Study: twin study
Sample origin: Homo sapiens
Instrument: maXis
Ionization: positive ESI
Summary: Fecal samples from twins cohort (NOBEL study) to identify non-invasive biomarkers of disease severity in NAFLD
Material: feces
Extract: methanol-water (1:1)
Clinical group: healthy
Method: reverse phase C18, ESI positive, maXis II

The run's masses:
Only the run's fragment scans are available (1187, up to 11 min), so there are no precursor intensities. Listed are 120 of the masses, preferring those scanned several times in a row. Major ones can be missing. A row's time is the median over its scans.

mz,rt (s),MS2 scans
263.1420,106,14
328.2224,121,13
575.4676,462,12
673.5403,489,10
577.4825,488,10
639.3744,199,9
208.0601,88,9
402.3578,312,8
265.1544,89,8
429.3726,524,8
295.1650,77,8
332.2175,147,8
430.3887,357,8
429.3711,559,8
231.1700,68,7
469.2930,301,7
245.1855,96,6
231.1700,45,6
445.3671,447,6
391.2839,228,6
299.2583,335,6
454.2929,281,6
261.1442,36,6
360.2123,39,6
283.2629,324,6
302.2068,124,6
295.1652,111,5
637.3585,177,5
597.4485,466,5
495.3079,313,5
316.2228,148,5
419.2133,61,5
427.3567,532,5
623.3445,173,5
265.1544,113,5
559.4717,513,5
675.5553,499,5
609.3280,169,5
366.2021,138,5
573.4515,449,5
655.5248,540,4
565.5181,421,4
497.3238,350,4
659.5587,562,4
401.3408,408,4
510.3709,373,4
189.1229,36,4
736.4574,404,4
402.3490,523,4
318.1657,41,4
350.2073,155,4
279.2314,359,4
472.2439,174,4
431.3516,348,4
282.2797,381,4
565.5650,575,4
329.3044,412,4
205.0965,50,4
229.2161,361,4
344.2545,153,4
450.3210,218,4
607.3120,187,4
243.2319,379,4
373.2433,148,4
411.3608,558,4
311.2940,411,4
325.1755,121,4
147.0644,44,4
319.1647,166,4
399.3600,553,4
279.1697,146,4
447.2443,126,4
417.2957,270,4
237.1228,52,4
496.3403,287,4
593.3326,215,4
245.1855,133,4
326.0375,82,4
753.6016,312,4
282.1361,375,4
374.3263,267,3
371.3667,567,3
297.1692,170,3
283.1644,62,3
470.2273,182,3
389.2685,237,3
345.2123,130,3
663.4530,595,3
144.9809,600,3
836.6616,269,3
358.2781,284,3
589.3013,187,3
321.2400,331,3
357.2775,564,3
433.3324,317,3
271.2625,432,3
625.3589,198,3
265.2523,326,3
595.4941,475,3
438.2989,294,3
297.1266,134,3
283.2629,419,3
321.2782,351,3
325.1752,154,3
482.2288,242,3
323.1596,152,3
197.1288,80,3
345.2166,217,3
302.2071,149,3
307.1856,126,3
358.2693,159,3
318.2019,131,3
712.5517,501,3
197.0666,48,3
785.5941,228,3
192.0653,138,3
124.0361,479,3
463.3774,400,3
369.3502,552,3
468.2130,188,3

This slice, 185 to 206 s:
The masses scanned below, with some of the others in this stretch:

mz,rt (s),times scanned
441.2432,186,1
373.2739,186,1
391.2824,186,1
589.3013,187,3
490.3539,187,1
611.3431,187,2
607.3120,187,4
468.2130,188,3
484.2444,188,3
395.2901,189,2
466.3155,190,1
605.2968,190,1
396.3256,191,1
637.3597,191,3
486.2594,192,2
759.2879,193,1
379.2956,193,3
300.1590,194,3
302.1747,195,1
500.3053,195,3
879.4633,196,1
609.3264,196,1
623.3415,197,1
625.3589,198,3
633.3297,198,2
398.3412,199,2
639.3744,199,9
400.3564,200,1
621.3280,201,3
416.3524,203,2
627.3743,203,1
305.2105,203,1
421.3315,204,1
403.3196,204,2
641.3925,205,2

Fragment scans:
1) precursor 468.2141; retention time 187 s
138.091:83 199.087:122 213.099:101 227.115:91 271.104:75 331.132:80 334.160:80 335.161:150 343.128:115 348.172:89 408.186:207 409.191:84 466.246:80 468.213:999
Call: Tentative composition C25H30N3O6+. A better scan would help confirm this. Confidence 0.75.
Annotated peaks:
- 138.091 = C8H12NO+
- 199.087 = C12H11N2O+
- 213.099 = C10H15NO4+•
- 227.115 = C11H17NO4+•
- 271.104 = C12H17NO6+•
- 331.132 = C22H19O3+
- 343.128 = C18H19N2O5+
- 348.172 = C23H24O3+•
- 468.213 = precursor

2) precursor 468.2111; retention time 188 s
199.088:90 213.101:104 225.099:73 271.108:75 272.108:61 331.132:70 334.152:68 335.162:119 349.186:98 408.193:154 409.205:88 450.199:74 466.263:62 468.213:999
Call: Tentative composition C25H30N3O6+. A better scan would help confirm this. Confidence 0.75.
Annotated peaks:
- 213.101 = C13H13N2O+
- 225.099 = C11H15NO4+•
- 271.108 = C15H15N2O3+
- 331.132 = C22H19O3+
- 334.152 = C20H20N3O2+
- 335.162 = C22H23O3+
- 349.186 = C19H27NO5+•
- 450.199 = C25H28N3O5+ (H2O lost)
- 468.213 = precursor

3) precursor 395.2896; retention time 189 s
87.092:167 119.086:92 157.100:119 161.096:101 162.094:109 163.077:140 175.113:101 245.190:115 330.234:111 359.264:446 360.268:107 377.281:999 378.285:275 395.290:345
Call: Tentative composition C22H39N2O4+. A better scan would help confirm this.

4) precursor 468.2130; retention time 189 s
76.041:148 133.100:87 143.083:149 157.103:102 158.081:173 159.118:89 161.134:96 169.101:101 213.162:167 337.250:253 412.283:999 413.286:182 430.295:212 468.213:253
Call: Tentative composition C25H30N3O6+. A better scan would help confirm this. Much of the strong signal is not assigned to this ion.

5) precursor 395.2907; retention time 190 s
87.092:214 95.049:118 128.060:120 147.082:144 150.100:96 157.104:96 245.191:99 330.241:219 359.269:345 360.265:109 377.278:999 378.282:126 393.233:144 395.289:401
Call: Tentative composition C22H39N2O4+. Confidence 0.80.
Annotated peaks:
- 87.092 = C4H11N2+
- 95.049 = C6H7O+
- 330.241 = C21H32NO2+
- 359.269 = C22H35N2O2+ (2 H2O lost)
- 377.278 = C22H37N2O3+ (H2O lost)
- 395.289 = precursor

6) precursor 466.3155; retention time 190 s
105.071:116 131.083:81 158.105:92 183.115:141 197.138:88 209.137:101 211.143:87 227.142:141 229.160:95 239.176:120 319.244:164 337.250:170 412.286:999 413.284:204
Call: Ion formula C26H44NO6+; adduct and structure open. A better scan would help confirm this.

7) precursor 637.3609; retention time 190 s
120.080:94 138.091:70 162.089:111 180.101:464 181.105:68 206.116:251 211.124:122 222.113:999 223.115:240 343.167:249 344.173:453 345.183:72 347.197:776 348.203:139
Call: Tentative composition C35H49N4O7+. A better scan would help confirm this. Confidence 0.77.
Annotated peaks:
- 120.080 = C8H10N+
- 138.091 = C8H12NO+
- 162.089 = C8H10N4+•
- 180.101 = C10H14NO2+
- 206.116 = C12H16NO2+
- 211.124 = C14H15N2+
- 222.113 = C12H16NO3+
- 344.173 = C22H22N3O+
- 345.183 = C24H25O2+

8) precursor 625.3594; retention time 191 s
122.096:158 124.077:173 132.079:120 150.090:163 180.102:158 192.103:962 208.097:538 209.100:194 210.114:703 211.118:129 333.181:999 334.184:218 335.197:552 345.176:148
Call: By mass alone: 122.096 C8H12N+. No confident formula. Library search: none.

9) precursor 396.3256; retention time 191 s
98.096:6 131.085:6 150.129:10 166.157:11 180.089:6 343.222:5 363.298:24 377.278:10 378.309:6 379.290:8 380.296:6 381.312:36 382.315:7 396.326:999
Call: By mass alone: 131.085 C10H11+, 98.096 C6H12N+. No confident formula. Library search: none.

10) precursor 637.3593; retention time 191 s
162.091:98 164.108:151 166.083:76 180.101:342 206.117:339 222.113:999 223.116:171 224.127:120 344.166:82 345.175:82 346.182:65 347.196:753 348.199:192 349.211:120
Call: Tentative composition C35H49N4O7+. A better scan would help confirm this. Confidence 0.80.
Annotated peaks:
- 162.091 = C10H12NO+
- 180.101 = C10H14NO2+
- 206.117 = C12H16NO2+
- 222.113 = C12H16NO3+
- 224.127 = C12H18NO3+
- 345.175 = C14H25N4O6+
- 347.196 = C19H27N2O4+
- 349.211 = C19H29N2O4+

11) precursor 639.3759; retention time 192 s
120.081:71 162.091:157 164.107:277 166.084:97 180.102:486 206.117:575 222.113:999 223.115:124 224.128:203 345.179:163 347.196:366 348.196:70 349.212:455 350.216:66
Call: Tentative composition C35H51N4O7+. Confidence 0.59.
Annotated peaks:
- 120.081 = C8H10N+
- 162.091 = C10H12NO+
- 164.107 = C10H14NO+
- 180.102 = C10H14NO2+
- 206.117 = C12H16NO2+
- 222.113 = C12H16NO3+
- 224.128 = C12H18NO3+
- 345.179 = C19H25N2O4+
- 347.196 = C19H27N2O4+
- 348.196 = C23H26NO2+
- 349.212 = C19H29N2O4+

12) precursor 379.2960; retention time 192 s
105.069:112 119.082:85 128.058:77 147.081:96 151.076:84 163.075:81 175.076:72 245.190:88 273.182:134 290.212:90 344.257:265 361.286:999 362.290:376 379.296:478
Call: C22H39N2O3+; most likely C22H38N2O3 as [M+H]+. No structure assigned.

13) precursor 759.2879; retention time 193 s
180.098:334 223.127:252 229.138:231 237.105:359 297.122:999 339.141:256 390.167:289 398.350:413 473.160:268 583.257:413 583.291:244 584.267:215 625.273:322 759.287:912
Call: Mass differences fit C6H8O6 to 583.257. No confident formula. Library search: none.

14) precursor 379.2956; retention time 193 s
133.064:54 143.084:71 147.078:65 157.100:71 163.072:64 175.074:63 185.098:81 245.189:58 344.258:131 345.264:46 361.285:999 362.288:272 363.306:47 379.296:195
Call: C22H39N2O3+; most likely C22H38N2O3 as [M+H]+. No structure assigned. Confidence 0.77.
Annotated peaks:
- 133.064 = C9H9O+
- 157.100 = C12H13+
- 175.074 = C11H11O2+
- 245.189 = C17H25O+
- 344.258 = C22H34NO2+ (H2O + NH3 lost)
- 361.285 = C22H37N2O2+ (H2O lost)
- 379.296 = precursor

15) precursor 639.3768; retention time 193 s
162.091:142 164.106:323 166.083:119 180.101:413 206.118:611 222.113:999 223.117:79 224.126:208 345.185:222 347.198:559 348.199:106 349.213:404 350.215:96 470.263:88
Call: Tentative composition C35H51N4O7+. Confidence 0.59.
Annotated peaks:
- 162.091 = C10H12NO+
- 164.106 = C10H14NO+
- 180.101 = C10H14NO2+
- 206.118 = C12H16NO2+
- 222.113 = C12H16NO3+
- 345.185 = C24H25O2+
- 470.263 = C26H36N3O5+

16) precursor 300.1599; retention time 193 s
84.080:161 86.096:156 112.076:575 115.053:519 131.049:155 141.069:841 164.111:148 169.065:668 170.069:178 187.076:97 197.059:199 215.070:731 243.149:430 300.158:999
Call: [M+H]+ of C18H21NO3; best candidate, uncertain: O=C(C=CC=CC=Cc1ccc(O)c(O)c1)N1CCCCC1. Confidence 0.64.
Annotated peaks:
- 84.080 = C5H10N+
- 86.096 = C5H12N+
- 112.076 = C6H10NO+
- 115.053 = C9H7+
- 131.049 = C9H7O+
- 141.069 = C11H9+
- 169.065 = C12H9O+
- 197.059 = C13H9O2+
- 215.070 = C13H11O3+ (C5H11N lost)
- 300.158 = precursor
Chance of each structure for C18H21NO3 [M+H]+:
- O=C(C=CC=CC=Cc1ccc(O)c(O)c1)N1CCCCC1: 64%
- other: 36%

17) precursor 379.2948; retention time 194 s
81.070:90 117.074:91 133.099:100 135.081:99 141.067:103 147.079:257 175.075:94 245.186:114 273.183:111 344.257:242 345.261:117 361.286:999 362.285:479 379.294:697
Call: Tentative composition C22H39N2O3+. Confidence 0.82.
Annotated peaks:
- 81.070 = C6H9+
- 175.075 = C11H11O2+
- 245.186 = C12H25N2O3+
- 344.257 = C22H34NO2+ (H2O + NH3 lost)
- 361.286 = C22H37N2O2+ (H2O lost)
- 379.294 = precursor

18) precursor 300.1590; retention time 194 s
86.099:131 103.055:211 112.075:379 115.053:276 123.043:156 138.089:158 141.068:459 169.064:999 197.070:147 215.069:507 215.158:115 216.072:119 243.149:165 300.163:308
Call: C18H22NO3+; most likely C18H21NO3 as [M+H]+. No structure assigned. Confidence 0.81.
Annotated peaks:
- 103.055 = C8H7+
- 112.075 = C6H10NO+
- 115.053 = C9H7+
- 123.043 = C7H7O2+
- 141.068 = C11H9+
- 169.064 = C12H9O+
- 215.069 = C13H11O3+ (C5H11N lost)

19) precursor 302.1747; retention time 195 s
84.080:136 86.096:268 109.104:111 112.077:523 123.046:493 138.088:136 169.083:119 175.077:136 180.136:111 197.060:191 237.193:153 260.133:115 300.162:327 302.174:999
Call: C18H24NO3+; most likely C18H23NO3 as [M+H]+. No structure assigned.

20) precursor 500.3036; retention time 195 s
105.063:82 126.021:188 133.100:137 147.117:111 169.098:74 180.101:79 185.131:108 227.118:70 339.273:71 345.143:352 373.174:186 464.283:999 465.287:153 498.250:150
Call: [M+H]+ of C26H45NO6S; a weak lead is Taurodeoxycholic acid, CC(CCC(=O)NCCS(=O)(=O)O)C1CCC2C3CCC4CC(O)CCC4(C)C3CC(O)C12C or something close to it. Confidence 0.56.
Annotated peaks:
- 126.021 = C2H8NO3S+
- 133.100 = C10H13+
- 147.117 = C11H15+
- 180.101 = C10H14NO2+
- 185.131 = C14H17+
- 464.283 = C26H42NO4S+ (2 H2O lost)
Chance of each structure for C26H45NO6S [M+H]+:
- Taurodeoxycholic acid, CC(CCC(=O)NCCS(=O)(=O)O)C1CCC2C3CCC4CC(O)CCC4(C)C3CC(O)C12C: 26%
- CC(CCC(=O)NCCS(=O)(=O)O)C1CCC2C1C(C)CC1C2C(O)CC2CC(O)CCC21C: 9%
- Taurochenodeoxycholic acid, CC(CCC(=O)NCCS(=O)(=O)O)C1CCC2C3C(O)CC4CC(O)CCC4(C)C3CCC12C: 4%
- other: 61%

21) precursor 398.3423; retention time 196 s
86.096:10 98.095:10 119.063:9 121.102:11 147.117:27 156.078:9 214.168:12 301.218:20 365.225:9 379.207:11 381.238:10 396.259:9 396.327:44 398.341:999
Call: Tentative composition C27H44NO+.

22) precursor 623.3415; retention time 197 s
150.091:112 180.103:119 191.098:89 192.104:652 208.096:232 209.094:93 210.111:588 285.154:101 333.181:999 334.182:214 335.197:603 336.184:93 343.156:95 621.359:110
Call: By mass alone: 150.091 C9H12NO+. No confident formula. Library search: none.

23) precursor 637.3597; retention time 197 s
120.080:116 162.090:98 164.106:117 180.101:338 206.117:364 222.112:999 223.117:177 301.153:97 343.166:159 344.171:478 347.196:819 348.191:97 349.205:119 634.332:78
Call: Tentative composition C35H49N4O7+. A better scan would help confirm this. Confidence 0.71.
Annotated peaks:
- 120.080 = C8H10N+
- 162.090 = C10H12NO+
- 164.106 = C10H14NO+
- 180.101 = C10H14NO2+
- 206.117 = C12H16NO2+
- 222.112 = C12H16NO3+
- 301.153 = C17H21N2O3+
- 347.196 = C19H27N2O4+
- 348.191 = C18H26N3O4+
- 349.205 = C14H29N4O6+

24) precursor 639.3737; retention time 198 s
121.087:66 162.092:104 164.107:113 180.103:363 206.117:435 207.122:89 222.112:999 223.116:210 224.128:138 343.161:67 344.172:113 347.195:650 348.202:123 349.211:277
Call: Tentative composition C35H51N4O7+. Confidence 0.59.
Annotated peaks:
- 162.092 = C10H12NO+
- 164.107 = C10H14NO+
- 206.117 = C12H16NO2+
- 222.112 = C12H16NO3+
- 224.128 = C12H18NO3+
- 343.161 = C14H23N4O6+
- 344.172 = C19H24N2O4+•
- 347.195 = C19H27N2O4+
- 348.202 = C16H30NO7+
- 349.211 = C19H29N2O4+

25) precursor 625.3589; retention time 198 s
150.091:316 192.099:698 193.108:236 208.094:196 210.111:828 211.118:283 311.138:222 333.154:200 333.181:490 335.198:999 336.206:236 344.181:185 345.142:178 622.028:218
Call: No confident formula. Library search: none.

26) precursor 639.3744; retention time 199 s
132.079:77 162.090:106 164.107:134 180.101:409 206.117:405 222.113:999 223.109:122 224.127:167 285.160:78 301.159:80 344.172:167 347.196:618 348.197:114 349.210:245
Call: Tentative composition C35H51N4O7+. Confidence 0.59.
Annotated peaks:
- 162.090 = C8H10N4+•
- 164.107 = C10H14NO+
- 180.101 = C10H14NO2+
- 206.117 = C12H16NO2+
- 222.113 = C12H16NO3+
- 223.109 = C14H13N3+•
- 224.127 = C12H18NO3+
- 285.160 = C17H21N2O2+
- 301.159 = C22H21O+
- 344.172 = C19H24N2O4+•
- 347.196 = C19H27N2O4+
- 349.210 = C19H29N2O4+

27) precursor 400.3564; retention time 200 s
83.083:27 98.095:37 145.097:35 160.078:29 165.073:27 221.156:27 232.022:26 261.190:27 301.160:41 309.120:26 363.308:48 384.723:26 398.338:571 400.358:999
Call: Tentative composition C27H46NO+. A better scan would help confirm this.

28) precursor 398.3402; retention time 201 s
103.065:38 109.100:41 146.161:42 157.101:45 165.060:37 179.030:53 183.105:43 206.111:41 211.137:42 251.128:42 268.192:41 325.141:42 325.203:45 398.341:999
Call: Ion formula C27H44NO+; adduct and structure open. A better scan would help confirm this.

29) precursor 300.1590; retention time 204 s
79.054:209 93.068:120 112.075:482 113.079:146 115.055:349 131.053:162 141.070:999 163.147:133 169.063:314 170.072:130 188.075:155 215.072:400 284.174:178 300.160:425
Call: C18H22NO3+; most likely C18H21NO3 as [M+H]+. No structure assigned. Confidence 0.82.
Annotated peaks:
- 79.054 = C6H7+
- 112.075 = C6H10NO+
- 115.055 = C9H7+
- 141.070 = C11H9+
- 163.147 = C12H19+
- 169.063 = C12H9O+
- 170.072 = C12H10O+•
- 300.160 = precursor

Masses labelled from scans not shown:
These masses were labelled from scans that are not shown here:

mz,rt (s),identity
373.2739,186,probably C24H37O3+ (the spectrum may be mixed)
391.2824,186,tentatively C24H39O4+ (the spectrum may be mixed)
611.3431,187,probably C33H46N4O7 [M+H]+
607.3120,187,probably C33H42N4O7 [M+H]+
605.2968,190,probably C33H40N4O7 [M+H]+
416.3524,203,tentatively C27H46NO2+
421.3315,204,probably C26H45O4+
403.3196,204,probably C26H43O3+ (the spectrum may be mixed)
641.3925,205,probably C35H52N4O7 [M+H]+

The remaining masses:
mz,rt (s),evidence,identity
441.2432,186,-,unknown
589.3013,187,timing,probably [M+H-H2O]+ of the molecule that gives 607.3120 (C33H42N4O7)
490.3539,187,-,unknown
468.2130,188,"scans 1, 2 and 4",tentatively C25H30N3O6+
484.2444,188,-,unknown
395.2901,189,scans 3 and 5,tentatively C22H39N2O4+
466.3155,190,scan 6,probably C26H44NO6+
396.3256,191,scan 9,unknown
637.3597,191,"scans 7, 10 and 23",tentatively C35H49N4O7+
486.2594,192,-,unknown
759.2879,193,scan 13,unknown
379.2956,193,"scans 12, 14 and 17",probably C22H38N2O3 [M+H]+
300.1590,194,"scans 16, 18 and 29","tentatively O=C(C=CC=CC=Cc1ccc(O)c(O)c1)N1CCCCC1, C18H21NO3 [M+H]+"
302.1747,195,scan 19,probably C18H23NO3 [M+H]+
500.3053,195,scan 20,"tentatively Taurodeoxycholic acid or an isomer, C26H45NO6S [M+H]+"
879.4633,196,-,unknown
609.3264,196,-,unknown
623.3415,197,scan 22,unknown
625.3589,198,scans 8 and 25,unknown
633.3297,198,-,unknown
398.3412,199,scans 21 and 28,tentatively C27H44NO+
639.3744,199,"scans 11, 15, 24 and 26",tentatively C35H51N4O7+
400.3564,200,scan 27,tentatively C27H46NO+
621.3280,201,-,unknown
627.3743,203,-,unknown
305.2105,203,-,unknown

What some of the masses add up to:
- At 187 s, 2 masses probably come from one molecule, C33H42N4O7: 607.3120 [M+H]+ and 589.3013 [M+H-H2O]+.